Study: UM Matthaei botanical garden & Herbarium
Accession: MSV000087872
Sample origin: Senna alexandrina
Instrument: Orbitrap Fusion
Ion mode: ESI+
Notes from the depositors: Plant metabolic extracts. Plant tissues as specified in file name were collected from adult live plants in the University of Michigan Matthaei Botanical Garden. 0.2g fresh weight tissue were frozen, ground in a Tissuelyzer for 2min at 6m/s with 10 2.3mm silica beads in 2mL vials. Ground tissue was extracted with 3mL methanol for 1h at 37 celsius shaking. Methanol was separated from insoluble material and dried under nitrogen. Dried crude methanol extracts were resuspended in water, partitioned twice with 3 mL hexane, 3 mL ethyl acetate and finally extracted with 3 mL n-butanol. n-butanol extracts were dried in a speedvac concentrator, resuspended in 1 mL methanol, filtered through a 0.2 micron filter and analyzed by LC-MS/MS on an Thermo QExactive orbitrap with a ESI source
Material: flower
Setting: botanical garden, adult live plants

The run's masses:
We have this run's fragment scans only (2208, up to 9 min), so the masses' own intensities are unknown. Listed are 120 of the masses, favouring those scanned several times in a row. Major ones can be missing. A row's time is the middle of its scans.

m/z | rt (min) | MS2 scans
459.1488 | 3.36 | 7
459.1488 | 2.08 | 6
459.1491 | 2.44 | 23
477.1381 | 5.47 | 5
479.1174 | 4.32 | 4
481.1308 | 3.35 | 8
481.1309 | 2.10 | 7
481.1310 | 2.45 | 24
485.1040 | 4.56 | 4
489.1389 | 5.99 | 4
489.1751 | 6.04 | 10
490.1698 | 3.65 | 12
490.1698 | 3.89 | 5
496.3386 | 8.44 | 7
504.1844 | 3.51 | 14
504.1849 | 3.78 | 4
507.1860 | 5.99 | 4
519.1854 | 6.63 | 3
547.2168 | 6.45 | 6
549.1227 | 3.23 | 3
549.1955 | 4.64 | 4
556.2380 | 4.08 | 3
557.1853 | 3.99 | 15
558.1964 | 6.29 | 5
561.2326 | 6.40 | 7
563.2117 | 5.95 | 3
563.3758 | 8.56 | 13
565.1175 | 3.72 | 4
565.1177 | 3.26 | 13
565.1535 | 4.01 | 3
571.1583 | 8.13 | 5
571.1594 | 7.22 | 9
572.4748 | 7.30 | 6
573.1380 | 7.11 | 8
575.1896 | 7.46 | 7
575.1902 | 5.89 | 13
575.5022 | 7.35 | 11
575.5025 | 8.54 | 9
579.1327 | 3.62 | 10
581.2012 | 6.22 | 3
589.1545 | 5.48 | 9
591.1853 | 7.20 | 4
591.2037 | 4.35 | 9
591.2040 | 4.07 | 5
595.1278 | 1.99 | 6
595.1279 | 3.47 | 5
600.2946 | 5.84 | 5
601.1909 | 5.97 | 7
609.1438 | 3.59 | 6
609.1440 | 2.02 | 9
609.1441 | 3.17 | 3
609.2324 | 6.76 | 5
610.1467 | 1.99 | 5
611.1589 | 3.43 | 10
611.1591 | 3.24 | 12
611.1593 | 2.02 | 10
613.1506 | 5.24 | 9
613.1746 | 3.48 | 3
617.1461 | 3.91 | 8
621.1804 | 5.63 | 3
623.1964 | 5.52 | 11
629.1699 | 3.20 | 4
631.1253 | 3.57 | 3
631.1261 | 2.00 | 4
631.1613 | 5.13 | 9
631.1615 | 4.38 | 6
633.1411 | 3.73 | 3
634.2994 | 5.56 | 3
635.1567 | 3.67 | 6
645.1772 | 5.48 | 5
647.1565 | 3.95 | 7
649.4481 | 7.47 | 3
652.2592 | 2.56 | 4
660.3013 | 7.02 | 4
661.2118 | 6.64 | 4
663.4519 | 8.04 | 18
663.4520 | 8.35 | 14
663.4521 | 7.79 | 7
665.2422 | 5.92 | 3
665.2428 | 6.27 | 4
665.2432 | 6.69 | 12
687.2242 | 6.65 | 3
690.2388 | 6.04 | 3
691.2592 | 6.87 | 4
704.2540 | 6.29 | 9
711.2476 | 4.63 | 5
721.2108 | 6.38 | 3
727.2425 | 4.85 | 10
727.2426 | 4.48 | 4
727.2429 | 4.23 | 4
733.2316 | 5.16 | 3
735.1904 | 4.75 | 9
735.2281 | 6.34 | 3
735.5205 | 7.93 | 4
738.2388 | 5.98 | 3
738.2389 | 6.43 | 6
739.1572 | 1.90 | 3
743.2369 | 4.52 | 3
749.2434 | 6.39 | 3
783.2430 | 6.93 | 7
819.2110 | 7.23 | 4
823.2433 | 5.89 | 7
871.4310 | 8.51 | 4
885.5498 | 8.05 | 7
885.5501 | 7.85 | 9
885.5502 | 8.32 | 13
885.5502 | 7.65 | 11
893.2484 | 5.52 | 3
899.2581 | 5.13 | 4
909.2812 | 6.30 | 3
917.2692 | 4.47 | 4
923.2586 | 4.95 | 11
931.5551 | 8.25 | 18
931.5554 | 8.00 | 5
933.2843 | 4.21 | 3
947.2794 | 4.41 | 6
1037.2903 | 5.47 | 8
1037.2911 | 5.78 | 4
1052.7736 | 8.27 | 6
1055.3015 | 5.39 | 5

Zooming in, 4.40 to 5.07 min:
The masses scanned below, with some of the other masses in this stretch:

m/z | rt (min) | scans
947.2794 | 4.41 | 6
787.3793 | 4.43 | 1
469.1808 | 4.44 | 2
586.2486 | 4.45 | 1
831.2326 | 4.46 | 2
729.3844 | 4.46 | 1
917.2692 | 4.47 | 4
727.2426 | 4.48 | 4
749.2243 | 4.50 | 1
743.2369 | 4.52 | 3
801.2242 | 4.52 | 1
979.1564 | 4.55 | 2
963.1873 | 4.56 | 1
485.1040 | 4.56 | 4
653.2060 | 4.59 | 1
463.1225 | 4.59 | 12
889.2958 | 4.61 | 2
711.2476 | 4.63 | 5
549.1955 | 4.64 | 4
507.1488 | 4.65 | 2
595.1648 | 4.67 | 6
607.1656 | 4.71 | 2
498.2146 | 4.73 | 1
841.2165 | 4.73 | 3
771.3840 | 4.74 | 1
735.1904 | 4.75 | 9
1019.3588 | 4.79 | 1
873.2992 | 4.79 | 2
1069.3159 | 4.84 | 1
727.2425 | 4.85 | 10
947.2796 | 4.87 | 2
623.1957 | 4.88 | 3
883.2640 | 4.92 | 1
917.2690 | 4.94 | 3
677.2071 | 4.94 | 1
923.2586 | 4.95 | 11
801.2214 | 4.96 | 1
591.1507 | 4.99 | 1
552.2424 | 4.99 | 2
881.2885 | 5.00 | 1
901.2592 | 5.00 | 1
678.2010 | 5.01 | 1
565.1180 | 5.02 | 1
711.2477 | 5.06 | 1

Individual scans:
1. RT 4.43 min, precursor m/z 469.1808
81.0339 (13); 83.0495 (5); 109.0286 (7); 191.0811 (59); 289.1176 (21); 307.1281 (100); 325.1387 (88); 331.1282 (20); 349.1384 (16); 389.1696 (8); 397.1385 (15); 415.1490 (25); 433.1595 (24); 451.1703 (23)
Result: Tentative composition C21H29N2O10+. Estimated probability 0.85.
Peak assignments:
  m/z 451.1703 C21H27N2O9+ (loss of H2O)
  m/z 433.1595 C21H25N2O8+ (loss of 2 H2O)
  m/z 415.1490 C21H23N2O7+ (loss of 3 H2O)
  m/z 397.1385 C21H21N2O6+
  m/z 389.1696 C20H25N2O6+ (loss of CH4O4)
  m/z 349.1384 C17H21N2O6+ (loss of C4H8O4)
  m/z 331.1282 C17H19N2O5+ (loss of C4H10O5)
  m/z 325.1387 C15H21N2O6+ (loss of C6H8O4)
  m/z 307.1281 C15H19N2O5+ (loss of C6H10O5)
  m/z 289.1176 C15H17N2O4+ (loss of C6H12O6)
  m/z 191.0811 C10H11N2O2+
  m/z 109.0286 C6H5O2+
  m/z 83.0495 C5H7O+
  m/z 81.0339 C5H5O+

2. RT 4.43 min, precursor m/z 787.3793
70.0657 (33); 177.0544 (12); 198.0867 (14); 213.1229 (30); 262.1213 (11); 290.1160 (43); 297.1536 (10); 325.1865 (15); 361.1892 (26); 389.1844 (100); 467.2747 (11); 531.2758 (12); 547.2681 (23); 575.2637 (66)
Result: Tentative composition C37H55N8O9S+. Estimated probability 0.58.
Peak assignments:
  m/z 262.1213 C10H20N3O3S+
  m/z 213.1229 C10H17N2O3+
  m/z 198.0867 C8H12N3O3+
  m/z 177.0544 C10H9O3+
  m/z 70.0657 C4H8N+

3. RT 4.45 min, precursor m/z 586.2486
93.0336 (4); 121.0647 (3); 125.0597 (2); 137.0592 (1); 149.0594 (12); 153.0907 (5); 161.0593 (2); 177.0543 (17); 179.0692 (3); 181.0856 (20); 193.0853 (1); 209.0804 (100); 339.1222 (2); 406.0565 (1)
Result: Tentatively Citrusin B, COc1cc(C(O)C(CO)Oc2c(OC)cc(C=CCO)cc2OC)ccc1OC1OC(CO)C(O)C(O)C1O or a related isomer (C27H36O13, [M+NH4]+). Estimated probability 0.52.
Structure candidates for C27H36O13 [M+NH4]+, most likely first:
  0.30 Citrusin B, COc1cc(C(O)C(CO)Oc2c(OC)cc(C=CCO)cc2OC)ccc1OC1OC(CO)C(O)C(O)C1O
  0.11 Guaiacylglycerol beta-sinapyl ether 7-O-glucoside, COc1cc(C(OC2OC(CO)C(O)C(O)C2O)C(CO)Oc2c(OC)cc(C=CCO)cc2OC)ccc1O
  0.03 COc1cc(C(O)C(CO)Oc2c(OC)cc(C=CCOC3OC(CO)C(O)C(O)C3O)cc2OC)ccc1O
  0.56 none of these
Peak assignments:
  m/z 209.0804 C11H13O4+
  m/z 181.0856 C10H13O3+
  m/z 177.0543 C10H9O3+
  m/z 153.0907 C9H13O2+
  m/z 149.0594 C9H9O2+

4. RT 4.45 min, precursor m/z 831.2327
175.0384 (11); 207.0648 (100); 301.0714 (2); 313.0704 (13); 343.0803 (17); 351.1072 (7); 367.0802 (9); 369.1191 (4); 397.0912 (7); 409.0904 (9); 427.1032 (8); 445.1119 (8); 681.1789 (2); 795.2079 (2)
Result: Ion C39H43O20+, likely [M+H]+ of C39H42O20; structure open. Estimated probability 0.98. Class: Flavonoids.
Structure candidates for C39H42O20 [M+H]+, most likely first:
  0.22 7-O-(6-sinapoylglucosyl)isoscoparin, COc1cc(-c2cc(=O)c3c(O)c(C4OC(CO)C(O)C(O)C4O)c(OC4OC(COC(=O)C=Cc5cc(OC)c(O)c(OC)c5)C(O)C(O)C4O)cc3o2)ccc1O
  0.12 COc1cc(-c2cc(=O)c3c(O)c(C4OC(CO)C(O)C(O)C4OC4OC(COC(=O)C=Cc5cc(OC)c(O)c(OC)c5)C(O)C(O)C4O)c(O)cc3o2)ccc1O (in silico)
  0.66 none of these
Peak assignments:
  m/z 445.1119 C22H21O10+
  m/z 427.1032 C22H19O9+
  m/z 409.0904 C22H17O8+
  m/z 397.0912 C21H17O8+
  m/z 369.1191 C17H21O9+
  m/z 367.0802 C20H15O7+
  m/z 351.1072 C17H19O8+
  m/z 343.0803 C18H15O7+
  m/z 313.0704 C17H13O6+
  m/z 207.0648 C11H11O4+
  m/z 175.0384 C10H7O3+

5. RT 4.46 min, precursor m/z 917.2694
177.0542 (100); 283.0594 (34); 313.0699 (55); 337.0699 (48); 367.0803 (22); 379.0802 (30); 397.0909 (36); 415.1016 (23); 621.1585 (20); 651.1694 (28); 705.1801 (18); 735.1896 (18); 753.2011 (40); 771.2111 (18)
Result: Ion formula C43H49O22+; adduct and structure open. Estimated probability 1.00. Class: Flavonoids.
Peak assignments:
  m/z 771.2111 C37H39O18+ (loss of C6H10O4)
  m/z 753.2011 C37H37O17+ (loss of C6H12O5)
  m/z 735.1896 C37H35O16+ (loss of C6H14O6)
  m/z 705.1801 C36H33O15+
  m/z 651.1694 C33H31O14+
  m/z 621.1585 C32H29O13+
  m/z 415.1016 C21H19O9+
  m/z 397.0909 C21H17O8+
  m/z 379.0802 C21H15O7+
  m/z 367.0803 C20H15O7+
  m/z 337.0699 C19H13O6+
  m/z 313.0699 C17H13O6+
  m/z 283.0594 C16H11O5+
  m/z 177.0542 C10H9O3+

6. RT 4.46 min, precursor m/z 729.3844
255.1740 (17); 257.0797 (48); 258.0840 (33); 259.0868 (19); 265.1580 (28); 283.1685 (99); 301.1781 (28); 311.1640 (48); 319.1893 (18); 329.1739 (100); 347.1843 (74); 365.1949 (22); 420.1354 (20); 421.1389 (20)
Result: Ion formula C40H57O12+; adduct and structure open. Estimated probability 0.91.
Peak assignments:
  m/z 365.1949 C20H29O6+
  m/z 347.1843 C20H27O5+
  m/z 329.1739 C20H25O4+
  m/z 319.1893 C19H27O4+
  m/z 311.1640 C20H23O3+
  m/z 283.1685 C19H23O2+
  m/z 265.1580 C19H21O+
  m/z 257.0797 C15H13O4+
  m/z 255.1740 C18H23O+

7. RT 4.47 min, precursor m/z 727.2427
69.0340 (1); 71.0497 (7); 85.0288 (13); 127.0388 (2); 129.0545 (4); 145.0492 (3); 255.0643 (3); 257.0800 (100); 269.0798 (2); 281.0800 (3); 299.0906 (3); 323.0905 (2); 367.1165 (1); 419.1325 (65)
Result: Ion C33H43O18+, likely [M+H]+ of C33H42O18; structure open. Estimated probability 0.99.
Peak assignments:
  m/z 419.1325 C21H23O9+
  m/z 257.0800 C15H13O4+
  m/z 129.0545 C6H9O3+
  m/z 85.0288 C4H5O2+
  m/z 71.0497 C4H7O+

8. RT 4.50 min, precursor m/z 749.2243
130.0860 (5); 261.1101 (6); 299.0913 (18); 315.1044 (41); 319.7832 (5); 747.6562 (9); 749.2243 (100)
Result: Appears at about the same time as scan 7, and the two masses fit one molecule, C33H42O18, as [M+H]+ there and [M+Na]+ here. So this ion is probably C33H42NaO18+.
Peak assignments:
  m/z 749.2243 precursor
  m/z 315.1044 C12H20NaO8+
  m/z 299.0913 C17H15O5+
  m/z 261.1101 C13H18NaO4+

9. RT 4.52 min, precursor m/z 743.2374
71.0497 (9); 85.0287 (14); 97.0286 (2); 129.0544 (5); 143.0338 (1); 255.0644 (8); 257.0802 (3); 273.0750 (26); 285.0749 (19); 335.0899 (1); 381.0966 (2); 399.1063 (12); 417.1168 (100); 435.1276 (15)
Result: Ion C33H43O19+, likely [M+H]+ of C33H42O19; structure open. Estimated probability 0.91.
Peak assignments:
  m/z 435.1276 C21H23O10+
  m/z 417.1168 C21H21O9+
  m/z 399.1063 C21H19O8+
  m/z 285.0749 C16H13O5+
  m/z 273.0750 C15H13O5+
  m/z 255.0644 C15H11O4+
  m/z 129.0544 C6H9O3+
  m/z 85.0287 C4H5O2+
  m/z 71.0497 C4H7O+

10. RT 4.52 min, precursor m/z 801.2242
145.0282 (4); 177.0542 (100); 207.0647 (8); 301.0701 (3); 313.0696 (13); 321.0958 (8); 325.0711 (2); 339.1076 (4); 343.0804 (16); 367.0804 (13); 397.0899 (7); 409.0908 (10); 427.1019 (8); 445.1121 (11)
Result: isoscoparin 2''-[6-(E)-feruloylglucoside], COc1cc(C=CC(=O)OCC2OC(OC3C(c4c(O)cc5oc(-c6ccc(O)c(OC)c6)cc(=O)c5c4O)OC(CO)C(O)C3O)C(O)C(O)C2O)ccc1O or a close isomer (C38H40O19, [M+H]+). Estimated probability 0.96. Class: Flavonoids.
Peak assignments:
  m/z 445.1121 C22H21O10+
  m/z 427.1019 C22H19O9+
  m/z 409.0908 C22H17O8+
  m/z 367.0804 C20H15O7+
  m/z 343.0804 C18H15O7+
  m/z 339.1076 C16H19O8+
  m/z 321.0958 C16H17O7+
  m/z 313.0696 C17H13O6+
  m/z 207.0647 C11H11O4+
  m/z 177.0542 C10H9O3+
  m/z 145.0282 C9H5O2+

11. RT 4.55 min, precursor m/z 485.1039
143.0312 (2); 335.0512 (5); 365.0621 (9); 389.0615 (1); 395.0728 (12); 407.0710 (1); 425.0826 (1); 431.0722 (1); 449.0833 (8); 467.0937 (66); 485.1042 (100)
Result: [M+Na]+ of C22H22O11; probably Isoscoparin, COc1cc(-c2cc(=O)c3c(O)c(C4OC(CO)C(O)C(O)C4O)c(O)cc3o2)ccc1O or a near isomer. Estimated probability 0.79.
Structure candidates for C22H22O11 [M+Na]+, most likely first:
  0.09 Isoscoparin, COc1cc(-c2cc(=O)c3c(O)c(C4OC(CO)C(O)C(O)C4O)c(O)cc3o2)ccc1O
  0.04 Swertiajaponin, COc1cc2oc(-c3ccc(O)c(O)c3)cc(=O)c2c(O)c1C1OC(CO)C(O)C(O)C1O
  0.87 none of these
Peak assignments:
  m/z 485.1042 precursor
  m/z 467.0937 C22H20NaO10+ (loss of H2O)
  m/z 395.0728 C19H16NaO8+ (loss of C3H6O3)
  m/z 365.0621 C18H14NaO7+ (loss of C4H8O4)
  m/z 335.0512 C17H12NaO6+ (loss of C5H10O5)

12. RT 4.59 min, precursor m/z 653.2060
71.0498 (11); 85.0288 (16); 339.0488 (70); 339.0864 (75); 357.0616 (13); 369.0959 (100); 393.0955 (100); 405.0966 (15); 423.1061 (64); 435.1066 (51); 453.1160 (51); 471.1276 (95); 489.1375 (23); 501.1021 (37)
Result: Small ions: 85.0288 C4H5O2+, 71.0498 C4H7O+. Ranked ion formulas (unconfirmed): C24H38N4O15P+ 0.37. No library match.

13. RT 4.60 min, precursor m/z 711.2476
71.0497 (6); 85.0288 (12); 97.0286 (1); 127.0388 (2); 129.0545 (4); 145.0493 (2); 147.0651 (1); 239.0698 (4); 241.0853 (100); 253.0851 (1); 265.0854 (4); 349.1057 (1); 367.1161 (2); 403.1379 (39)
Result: Ion C33H43O17+, likely [M+H]+ of C33H42O17; structure open. Estimated probability 0.94.
Peak assignments:
  m/z 403.1379 C21H23O8+
  m/z 241.0853 C15H13O3+
  m/z 85.0288 C4H5O2+
  m/z 71.0497 C4H7O+

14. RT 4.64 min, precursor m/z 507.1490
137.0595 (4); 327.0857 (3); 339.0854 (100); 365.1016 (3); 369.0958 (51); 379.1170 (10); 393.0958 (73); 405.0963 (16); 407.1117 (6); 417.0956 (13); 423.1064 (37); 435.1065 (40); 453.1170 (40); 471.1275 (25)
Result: Ion C24H27O12+, likely [M+H]+ of C24H26O12; structure open. Estimated probability 0.83.
Peak assignments:
  m/z 471.1275 C24H23O10+ (loss of 2 H2O)
  m/z 453.1170 C24H21O9+ (loss of 3 H2O)
  m/z 435.1065 C24H19O8+
  m/z 423.1064 C23H19O8+
  m/z 417.0956 C24H17O7+
  m/z 407.1117 C23H19O7+
  m/z 405.0963 C23H17O7+
  m/z 393.0958 C22H17O7+
  m/z 379.1170 C22H19O6+
  m/z 369.0958 C20H17O7+ (loss of C4H10O5)
  m/z 339.0854 C19H15O6+ (loss of C5H12O6)

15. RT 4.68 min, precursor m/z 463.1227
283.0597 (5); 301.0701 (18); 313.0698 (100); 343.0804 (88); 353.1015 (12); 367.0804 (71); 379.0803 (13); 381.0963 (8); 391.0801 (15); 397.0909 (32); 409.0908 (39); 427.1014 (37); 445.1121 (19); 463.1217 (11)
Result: Ion formula C22H23O11+; adduct and structure open. Estimated probability 1.00. Class: Flavonoids.
Peak assignments:
  m/z 463.1217 precursor
  m/z 445.1121 C22H21O10+ (loss of H2O)
  m/z 427.1014 C22H19O9+ (loss of 2 H2O)
  m/z 409.0908 C22H17O8+ (loss of 3 H2O)
  m/z 397.0909 C21H17O8+
  m/z 391.0801 C22H15O7+
  m/z 381.0963 C21H17O7+
  m/z 379.0803 C21H15O7+
  m/z 367.0804 C20H15O7+
  m/z 353.1015 C20H17O6+ (loss of C2H6O5)
  m/z 343.0804 C18H15O7+ (loss of C4H8O4)
  m/z 313.0698 C17H13O6+ (loss of C5H10O5)
  m/z 301.0701 C16H13O6+ (loss of C6H10O5)
  m/z 283.0597 C16H11O5+ (loss of C6H12O6)

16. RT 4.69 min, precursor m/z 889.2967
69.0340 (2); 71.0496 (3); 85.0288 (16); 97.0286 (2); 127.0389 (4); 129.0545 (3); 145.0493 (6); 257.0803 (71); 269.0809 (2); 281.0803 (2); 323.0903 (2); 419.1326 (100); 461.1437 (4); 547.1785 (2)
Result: Ion formula C39H53O23+; adduct and structure open. Estimated probability 0.97. Class: Flavonoids.
Peak assignments:
  m/z 461.1437 C23H25O10+
  m/z 419.1326 C21H23O9+
  m/z 257.0803 C15H13O4+
  m/z 145.0493 C6H9O4+
  m/z 85.0288 C4H5O2+

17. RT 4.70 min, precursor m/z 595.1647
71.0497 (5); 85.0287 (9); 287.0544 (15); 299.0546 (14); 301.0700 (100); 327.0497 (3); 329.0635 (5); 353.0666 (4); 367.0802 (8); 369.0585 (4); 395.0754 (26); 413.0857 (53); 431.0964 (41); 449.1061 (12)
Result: Ion formula C27H31O15+; adduct and structure open. Estimated probability 1.00. Class: Flavonoids.
Peak assignments:
  m/z 449.1061 C21H21O11+ (loss of C6H10O4)
  m/z 431.0964 C21H19O10+ (loss of C6H12O5)
  m/z 413.0857 C21H17O9+ (loss of C6H14O6)
  m/z 367.0802 C20H15O7+
  m/z 301.0700 C16H13O6+
  m/z 299.0546 C16H11O6+
  m/z 287.0544 C15H11O6+
  m/z 85.0287 C4H5O2+
  m/z 71.0497 C4H7O+

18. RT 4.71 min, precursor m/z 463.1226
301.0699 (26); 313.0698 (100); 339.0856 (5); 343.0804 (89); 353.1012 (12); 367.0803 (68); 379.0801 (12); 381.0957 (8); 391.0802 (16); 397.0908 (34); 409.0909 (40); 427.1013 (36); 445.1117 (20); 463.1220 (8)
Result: Ion formula C22H23O11+; adduct and structure open. Estimated probability 1.00. Class: Flavonoids.
Peak assignments:
  m/z 463.1220 precursor
  m/z 445.1117 C22H21O10+ (loss of H2O)
  m/z 427.1013 C22H19O9+ (loss of 2 H2O)
  m/z 409.0909 C22H17O8+ (loss of 3 H2O)
  m/z 397.0908 C21H17O8+
  m/z 391.0802 C22H15O7+
  m/z 381.0957 C21H17O7+
  m/z 379.0801 C21H15O7+
  m/z 367.0803 C20H15O7+
  m/z 353.1012 C20H17O6+ (loss of C2H6O5)
  m/z 343.0804 C18H15O7+ (loss of C4H8O4)
  m/z 339.0856 C19H15O6+ (loss of C3H8O5)
  m/z 313.0698 C17H13O6+ (loss of C5H10O5)
  m/z 301.0699 C16H13O6+ (loss of C6H10O5)

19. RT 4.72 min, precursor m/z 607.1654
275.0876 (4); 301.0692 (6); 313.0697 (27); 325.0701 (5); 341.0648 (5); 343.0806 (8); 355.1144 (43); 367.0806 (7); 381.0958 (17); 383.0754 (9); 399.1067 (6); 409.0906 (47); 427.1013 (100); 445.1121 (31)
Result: Ion C28H31O15+, likely [M+H]+ of C28H30O15; structure open. Estimated probability 0.84. Class: Flavonoids.
Peak assignments:
  m/z 445.1121 C22H21O10+ (loss of C6H10O5)
  m/z 427.1013 C22H19O9+ (loss of C6H12O6)
  m/z 409.0906 C22H17O8+ (loss of C6H14O7)
  m/z 399.1067 C21H19O8+
  m/z 383.0754 C20H15O8+
  m/z 381.0958 C21H17O7+
  m/z 367.0806 C20H15O7+
  m/z 343.0806 C18H15O7+
  m/z 341.0648 C18H13O7+
  m/z 325.0701 C18H13O6+
  m/z 313.0697 C17H13O6+

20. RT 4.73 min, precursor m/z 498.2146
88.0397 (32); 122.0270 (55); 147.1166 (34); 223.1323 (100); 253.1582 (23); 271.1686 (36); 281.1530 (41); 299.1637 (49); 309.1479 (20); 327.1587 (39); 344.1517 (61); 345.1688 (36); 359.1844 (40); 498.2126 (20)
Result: Ranked ion formulas (unconfirmed): C24H36NO8S+ 0.65. If right, neutral C24H35NO8S, [M+H]+. Assuming C24H36NO8S+: peaks explained: 359.1844 C21H27O5+, 345.1688 C20H25O5+, 344.1517 C16H26NO5S+, 327.1587 C20H23O4+, 299.1637 C19H23O3+, 281.1530 C19H21O2+, 271.1686 C18H23O2+, 253.1582 C18H21O+, 223.1323 C13H19O3+, 147.1166 C11H15+, 122.0270 C3H8NO2S+, 88.0397 C3H6NO2+. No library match.

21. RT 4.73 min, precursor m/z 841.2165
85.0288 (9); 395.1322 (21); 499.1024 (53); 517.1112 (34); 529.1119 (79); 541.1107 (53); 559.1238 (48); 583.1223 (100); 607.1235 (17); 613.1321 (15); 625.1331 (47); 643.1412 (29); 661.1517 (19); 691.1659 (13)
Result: Precursor loses C6H12O6 to 661.1517, C12H20O10 to 517.1112. Small ions: 85.0288 C4H5O2+. Formula: undetermined. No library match.

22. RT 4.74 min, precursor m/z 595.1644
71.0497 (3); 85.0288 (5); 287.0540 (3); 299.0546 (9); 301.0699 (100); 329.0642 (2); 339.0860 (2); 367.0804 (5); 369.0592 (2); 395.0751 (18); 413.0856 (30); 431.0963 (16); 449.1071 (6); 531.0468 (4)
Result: Ion formula C27H31O15+; adduct and structure open. A better scan would help confirm this. Estimated probability 0.96.
Peak assignments:
  m/z 449.1071 C21H21O11+ (loss of C6H10O4)
  m/z 431.0963 C21H19O10+ (loss of C6H12O5)
  m/z 413.0856 C21H17O9+ (loss of C6H14O6)
  m/z 367.0804 C20H15O7+
  m/z 301.0699 C16H13O6+
  m/z 299.0546 C16H11O6+
  m/z 85.0288 C4H5O2+

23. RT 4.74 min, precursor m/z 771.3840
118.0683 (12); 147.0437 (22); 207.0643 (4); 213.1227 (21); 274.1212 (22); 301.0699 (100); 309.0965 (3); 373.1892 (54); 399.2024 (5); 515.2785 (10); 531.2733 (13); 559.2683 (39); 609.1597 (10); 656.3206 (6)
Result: Ion C37H55N8O8S+, likely [M+H]+ of C37H54N8O8S; structure open. A better scan would help confirm this. Estimated probability 0.71.
Peak assignments:
  m/z 213.1227 C10H17N2O3+
  m/z 147.0437 C9H7O2+
  m/z 118.0683 C5H12NS+

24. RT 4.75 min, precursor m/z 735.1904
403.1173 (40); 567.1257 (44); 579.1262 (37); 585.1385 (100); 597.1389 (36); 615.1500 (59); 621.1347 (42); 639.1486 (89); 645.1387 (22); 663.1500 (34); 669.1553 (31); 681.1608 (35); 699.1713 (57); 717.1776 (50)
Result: Ion C37H35O16+, likely [M+H]+ of C37H34O16; structure open. Estimated probability 0.78.
Peak assignments:
  m/z 699.1713 C37H31O14+ (loss of 2 H2O)
  m/z 681.1608 C37H29O13+ (loss of 3 H2O)
  m/z 663.1500 C37H27O12+
  m/z 645.1387 C37H25O11+
  m/z 639.1486 C35H27O12+
  m/z 615.1500 C33H27O12+ (loss of C4H8O4)
  m/z 597.1389 C33H25O11+ (loss of C4H10O5)
  m/z 585.1385 C32H25O11+ (loss of C5H10O5)
  m/z 403.1173 C24H19O6+

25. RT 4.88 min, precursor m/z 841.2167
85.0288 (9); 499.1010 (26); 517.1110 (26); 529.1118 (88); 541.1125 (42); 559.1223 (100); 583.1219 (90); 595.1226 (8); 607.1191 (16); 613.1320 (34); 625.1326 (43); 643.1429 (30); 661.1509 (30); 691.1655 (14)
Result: Precursor loses C6H12O6 to 661.1509, C12H20O10 to 517.1110. Small ions: 85.0288 C4H5O2+. Formula: undetermined. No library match.

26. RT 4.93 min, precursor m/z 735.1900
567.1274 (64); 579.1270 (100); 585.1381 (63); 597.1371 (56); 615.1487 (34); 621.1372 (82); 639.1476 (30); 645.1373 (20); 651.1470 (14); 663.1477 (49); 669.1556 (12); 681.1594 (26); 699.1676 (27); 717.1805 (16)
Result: Ion C37H35O16+, likely [M+H]+ of C37H34O16; structure open. Estimated probability 0.78.
Peak assignments:
  m/z 717.1805 C37H33O15+ (loss of H2O)
  m/z 681.1594 C37H29O13+ (loss of 3 H2O)
  m/z 663.1477 C37H27O12+
  m/z 651.1470 C36H27O12+
  m/z 645.1373 C37H25O11+
  m/z 639.1476 C35H27O12+
  m/z 621.1372 C35H25O11+
  m/z 615.1487 C33H27O12+ (loss of C4H8O4)
  m/z 597.1371 C33H25O11+ (loss of C4H10O5)
  m/z 585.1381 C32H25O11+ (loss of C5H10O5)
  m/z 567.1274 C32H23O10+ (loss of C5H12O6)

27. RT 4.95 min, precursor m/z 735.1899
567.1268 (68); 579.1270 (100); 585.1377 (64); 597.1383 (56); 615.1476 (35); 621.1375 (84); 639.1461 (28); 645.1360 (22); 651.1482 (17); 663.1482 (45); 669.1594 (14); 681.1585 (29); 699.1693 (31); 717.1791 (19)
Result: Ion C37H35O16+, likely [M+H]+ of C37H34O16; structure open. Estimated probability 0.78.
Peak assignments:
  m/z 717.1791 C37H33O15+ (loss of H2O)
  m/z 699.1693 C37H31O14+ (loss of 2 H2O)
  m/z 681.1585 C37H29O13+ (loss of 3 H2O)
  m/z 669.1594 C36H29O13+
  m/z 663.1482 C37H27O12+
  m/z 651.1482 C36H27O12+
  m/z 621.1375 C35H25O11+
  m/z 615.1476 C33H27O12+ (loss of C4H8O4)
  m/z 597.1383 C33H25O11+ (loss of C4H10O5)
  m/z 585.1377 C32H25O11+ (loss of C5H10O5)
  m/z 567.1268 C32H23O10+ (loss of C5H12O6)

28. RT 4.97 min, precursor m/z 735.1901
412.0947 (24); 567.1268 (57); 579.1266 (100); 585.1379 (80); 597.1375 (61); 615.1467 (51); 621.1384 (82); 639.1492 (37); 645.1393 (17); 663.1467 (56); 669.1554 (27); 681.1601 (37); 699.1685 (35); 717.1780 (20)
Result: Ion C37H35O16+, likely [M+H]+ of C37H34O16; structure open. Estimated probability 0.78.
Peak assignments:
  m/z 699.1685 C37H31O14+ (loss of 2 H2O)
  m/z 681.1601 C37H29O13+ (loss of 3 H2O)
  m/z 645.1393 C37H25O11+
  m/z 639.1492 C35H27O12+
  m/z 621.1384 C35H25O11+
  m/z 597.1375 C33H25O11+ (loss of C4H10O5)
  m/z 585.1379 C32H25O11+ (loss of C5H10O5)
  m/z 567.1268 C32H23O10+ (loss of C5H12O6)
  m/z 412.0947 C25H16O6+•

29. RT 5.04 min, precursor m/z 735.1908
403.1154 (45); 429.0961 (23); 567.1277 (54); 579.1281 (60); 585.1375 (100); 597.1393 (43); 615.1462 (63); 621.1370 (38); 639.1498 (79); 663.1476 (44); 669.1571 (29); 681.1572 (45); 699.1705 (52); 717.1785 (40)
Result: Ion C37H35O16+, likely [M+H]+ of C37H34O16; structure open. Estimated probability 0.79.
Peak assignments:
  m/z 717.1785 C37H33O15+ (loss of H2O)
  m/z 699.1705 C37H31O14+ (loss of 2 H2O)
  m/z 663.1476 C37H27O12+
  m/z 639.1498 C35H27O12+
  m/z 621.1370 C35H25O11+
  m/z 597.1393 C33H25O11+ (loss of C4H10O5)
  m/z 585.1375 C32H25O11+ (loss of C5H10O5)
  m/z 567.1277 C32H23O10+ (loss of C5H12O6)
  m/z 429.0961 C25H17O7+

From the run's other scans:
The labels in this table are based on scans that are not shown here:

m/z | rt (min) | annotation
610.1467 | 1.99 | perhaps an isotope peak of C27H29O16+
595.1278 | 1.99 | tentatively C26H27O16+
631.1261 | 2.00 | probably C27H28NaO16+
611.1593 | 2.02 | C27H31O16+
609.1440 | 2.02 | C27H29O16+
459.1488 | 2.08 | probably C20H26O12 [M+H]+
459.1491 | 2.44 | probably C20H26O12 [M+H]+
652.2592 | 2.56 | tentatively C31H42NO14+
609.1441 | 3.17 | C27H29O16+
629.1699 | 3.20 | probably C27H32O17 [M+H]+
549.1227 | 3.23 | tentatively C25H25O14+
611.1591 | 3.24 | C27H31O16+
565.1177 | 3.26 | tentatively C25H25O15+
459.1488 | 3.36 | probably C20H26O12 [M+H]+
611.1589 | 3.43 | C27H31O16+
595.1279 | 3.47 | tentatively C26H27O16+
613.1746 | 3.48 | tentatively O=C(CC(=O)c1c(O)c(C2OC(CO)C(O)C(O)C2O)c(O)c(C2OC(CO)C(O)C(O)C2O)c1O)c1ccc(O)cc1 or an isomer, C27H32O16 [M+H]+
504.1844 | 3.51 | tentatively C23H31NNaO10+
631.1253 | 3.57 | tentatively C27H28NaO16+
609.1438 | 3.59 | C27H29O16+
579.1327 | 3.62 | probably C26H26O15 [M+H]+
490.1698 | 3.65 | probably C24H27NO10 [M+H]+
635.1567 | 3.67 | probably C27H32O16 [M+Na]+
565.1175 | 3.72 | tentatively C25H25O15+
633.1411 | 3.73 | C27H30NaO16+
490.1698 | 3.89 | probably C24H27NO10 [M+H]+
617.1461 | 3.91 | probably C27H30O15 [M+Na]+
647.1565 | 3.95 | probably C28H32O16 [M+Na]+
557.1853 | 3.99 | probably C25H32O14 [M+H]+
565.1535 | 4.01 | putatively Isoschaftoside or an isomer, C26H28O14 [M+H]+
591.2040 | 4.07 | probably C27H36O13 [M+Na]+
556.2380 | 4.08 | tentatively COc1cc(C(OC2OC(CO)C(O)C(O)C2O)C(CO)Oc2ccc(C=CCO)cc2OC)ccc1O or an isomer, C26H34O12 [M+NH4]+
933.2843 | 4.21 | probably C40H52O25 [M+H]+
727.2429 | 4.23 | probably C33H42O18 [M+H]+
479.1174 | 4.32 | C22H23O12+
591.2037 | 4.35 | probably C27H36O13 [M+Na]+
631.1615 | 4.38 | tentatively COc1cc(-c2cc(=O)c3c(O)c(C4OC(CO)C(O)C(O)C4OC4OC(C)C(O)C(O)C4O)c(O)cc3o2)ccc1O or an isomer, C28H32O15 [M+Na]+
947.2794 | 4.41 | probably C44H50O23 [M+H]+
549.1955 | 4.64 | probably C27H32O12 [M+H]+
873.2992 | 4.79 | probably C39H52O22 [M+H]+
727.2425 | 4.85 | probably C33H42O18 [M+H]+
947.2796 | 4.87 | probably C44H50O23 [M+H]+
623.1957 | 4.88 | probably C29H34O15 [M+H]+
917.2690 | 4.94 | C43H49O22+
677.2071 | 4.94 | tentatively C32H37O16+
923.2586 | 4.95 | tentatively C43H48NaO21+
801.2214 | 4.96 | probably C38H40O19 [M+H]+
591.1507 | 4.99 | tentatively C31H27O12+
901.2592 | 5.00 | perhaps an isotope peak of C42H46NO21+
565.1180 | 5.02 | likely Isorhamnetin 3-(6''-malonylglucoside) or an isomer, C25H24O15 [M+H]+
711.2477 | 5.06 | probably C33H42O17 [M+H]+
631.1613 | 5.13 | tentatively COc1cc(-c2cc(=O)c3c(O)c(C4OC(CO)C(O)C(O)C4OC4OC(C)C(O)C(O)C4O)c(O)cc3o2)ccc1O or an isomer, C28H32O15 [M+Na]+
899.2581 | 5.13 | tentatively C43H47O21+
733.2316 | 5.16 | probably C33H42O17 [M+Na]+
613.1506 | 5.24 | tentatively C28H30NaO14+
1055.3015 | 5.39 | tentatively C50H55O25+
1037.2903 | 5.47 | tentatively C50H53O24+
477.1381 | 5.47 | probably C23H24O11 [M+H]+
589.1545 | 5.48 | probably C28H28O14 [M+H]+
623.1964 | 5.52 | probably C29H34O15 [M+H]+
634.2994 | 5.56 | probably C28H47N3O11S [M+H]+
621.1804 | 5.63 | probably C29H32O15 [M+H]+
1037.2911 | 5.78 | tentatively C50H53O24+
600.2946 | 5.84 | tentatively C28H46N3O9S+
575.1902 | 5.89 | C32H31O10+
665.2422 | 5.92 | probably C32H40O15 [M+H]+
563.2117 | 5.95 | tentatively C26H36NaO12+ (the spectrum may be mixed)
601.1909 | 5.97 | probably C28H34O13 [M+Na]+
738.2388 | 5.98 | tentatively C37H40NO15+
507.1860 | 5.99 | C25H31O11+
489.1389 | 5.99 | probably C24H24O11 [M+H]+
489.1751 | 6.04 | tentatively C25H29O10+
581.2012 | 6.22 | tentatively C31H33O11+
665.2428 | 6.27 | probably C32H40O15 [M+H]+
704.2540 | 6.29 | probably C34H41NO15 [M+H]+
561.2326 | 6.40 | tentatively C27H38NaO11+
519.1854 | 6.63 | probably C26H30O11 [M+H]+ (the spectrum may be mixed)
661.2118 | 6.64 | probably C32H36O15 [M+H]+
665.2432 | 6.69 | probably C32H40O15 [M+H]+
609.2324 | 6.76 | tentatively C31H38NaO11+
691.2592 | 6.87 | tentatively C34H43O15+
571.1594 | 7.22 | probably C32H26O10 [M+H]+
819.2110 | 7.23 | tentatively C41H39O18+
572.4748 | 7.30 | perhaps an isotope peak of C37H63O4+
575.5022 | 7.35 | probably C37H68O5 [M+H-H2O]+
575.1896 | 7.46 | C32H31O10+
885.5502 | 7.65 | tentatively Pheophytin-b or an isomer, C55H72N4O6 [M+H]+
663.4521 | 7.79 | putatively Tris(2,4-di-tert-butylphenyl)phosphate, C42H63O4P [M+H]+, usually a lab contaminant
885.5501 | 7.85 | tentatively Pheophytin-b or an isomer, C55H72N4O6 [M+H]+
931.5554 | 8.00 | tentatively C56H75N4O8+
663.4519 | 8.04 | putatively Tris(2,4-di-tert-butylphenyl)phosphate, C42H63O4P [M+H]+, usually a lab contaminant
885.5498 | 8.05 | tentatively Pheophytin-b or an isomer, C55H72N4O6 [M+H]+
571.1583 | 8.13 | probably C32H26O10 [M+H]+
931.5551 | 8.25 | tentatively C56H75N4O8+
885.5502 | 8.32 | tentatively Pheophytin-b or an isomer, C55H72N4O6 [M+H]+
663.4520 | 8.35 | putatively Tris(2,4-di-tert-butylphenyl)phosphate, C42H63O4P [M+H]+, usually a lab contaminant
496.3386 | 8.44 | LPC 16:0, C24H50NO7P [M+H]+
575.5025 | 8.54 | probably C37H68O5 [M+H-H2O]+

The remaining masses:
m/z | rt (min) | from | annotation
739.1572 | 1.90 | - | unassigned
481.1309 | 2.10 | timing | probably [M+Na]+ of the molecule that gives 459.1488 (C20H26O12)
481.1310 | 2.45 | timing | probably [M+Na]+ of the molecule that gives 459.1491 (C20H26O12)
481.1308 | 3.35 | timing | probably [M+Na]+ of the molecule that gives 459.1488 (C20H26O12)
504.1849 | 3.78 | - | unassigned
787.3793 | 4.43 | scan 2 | tentatively C37H55N8O9S+
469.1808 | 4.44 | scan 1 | tentatively C21H29N2O10+
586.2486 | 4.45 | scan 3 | tentatively Citrusin B or an isomer, C27H36O13 [M+NH4]+
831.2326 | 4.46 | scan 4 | probably C39H42O20 [M+H]+
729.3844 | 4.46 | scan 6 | C40H57O12+
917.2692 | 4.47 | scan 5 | C43H49O22+
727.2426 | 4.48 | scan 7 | probably C33H42O18 [M+H]+
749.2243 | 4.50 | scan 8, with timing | probably [M+Na]+ of the molecule that gives 727.2426 (C33H42O18)
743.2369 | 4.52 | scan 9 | probably C33H42O19 [M+H]+
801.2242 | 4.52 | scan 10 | isoscoparin 2''-[6-(E)-feruloylglucoside] or an isomer, C38H40O19 [M+H]+
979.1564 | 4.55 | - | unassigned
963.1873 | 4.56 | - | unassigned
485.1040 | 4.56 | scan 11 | likely Isoscoparin or an isomer, C22H22O11 [M+Na]+
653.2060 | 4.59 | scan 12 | unassigned
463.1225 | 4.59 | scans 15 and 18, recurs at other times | C22H23O11+ (perhaps background, or a peak's tail)
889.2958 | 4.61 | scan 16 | C39H53O23+
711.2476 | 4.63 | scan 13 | probably C33H42O17 [M+H]+
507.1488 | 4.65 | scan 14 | probably C24H26O12 [M+H]+
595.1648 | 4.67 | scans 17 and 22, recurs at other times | C27H31O15+ (perhaps background, or a peak's tail)
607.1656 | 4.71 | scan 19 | probably C28H30O15 [M+H]+
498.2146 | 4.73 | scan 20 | unassigned
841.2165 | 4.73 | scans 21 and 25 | unassigned
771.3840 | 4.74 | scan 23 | probably C37H54N8O8S [M+H]+
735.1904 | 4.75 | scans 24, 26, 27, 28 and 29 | probably C37H34O16 [M+H]+
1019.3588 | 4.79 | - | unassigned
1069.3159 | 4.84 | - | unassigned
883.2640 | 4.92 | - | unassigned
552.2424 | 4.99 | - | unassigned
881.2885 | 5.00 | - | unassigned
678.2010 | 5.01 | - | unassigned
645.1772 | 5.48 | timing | probably [M+Na]+ of the molecule that gives 623.1964 (C29H34O15)
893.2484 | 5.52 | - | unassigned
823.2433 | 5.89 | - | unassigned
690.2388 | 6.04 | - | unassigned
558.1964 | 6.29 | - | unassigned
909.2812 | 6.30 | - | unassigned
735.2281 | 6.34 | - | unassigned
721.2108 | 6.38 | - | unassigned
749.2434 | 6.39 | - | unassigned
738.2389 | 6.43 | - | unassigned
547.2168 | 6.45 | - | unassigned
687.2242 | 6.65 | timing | probably [M+Na]+ of the molecule that gives 665.2432 (C32H40O15)
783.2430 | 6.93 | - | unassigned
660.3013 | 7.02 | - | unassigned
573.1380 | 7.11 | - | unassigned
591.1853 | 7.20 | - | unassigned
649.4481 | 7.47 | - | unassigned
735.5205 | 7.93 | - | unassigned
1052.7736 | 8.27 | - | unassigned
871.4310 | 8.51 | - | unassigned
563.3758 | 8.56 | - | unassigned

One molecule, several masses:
- At 2.08 min, 2 masses probably come from one molecule, C20H26O12: 459.1488 [M+H]+ and 481.1309 [M+Na]+.
- At 2.44 min, 2 masses probably come from one molecule, C20H26O12: 459.1491 [M+H]+ and 481.1310 [M+Na]+.
- At 3.36 min, 2 masses probably come from one molecule, C20H26O12: 459.1488 [M+H]+ and 481.1308 [M+Na]+.
- At 4.48 min, 2 masses probably come from one molecule, C33H42O18: 727.2426 [M+H]+ and 749.2243 [M+Na]+.
- At 5.52 min, 2 masses probably come from one molecule, C29H34O15: 623.1964 [M+H]+ and 645.1772 [M+Na]+.
- At 6.69 min, 2 masses probably come from one molecule, C32H40O15: 665.2432 [M+H]+ and 687.2242 [M+Na]+.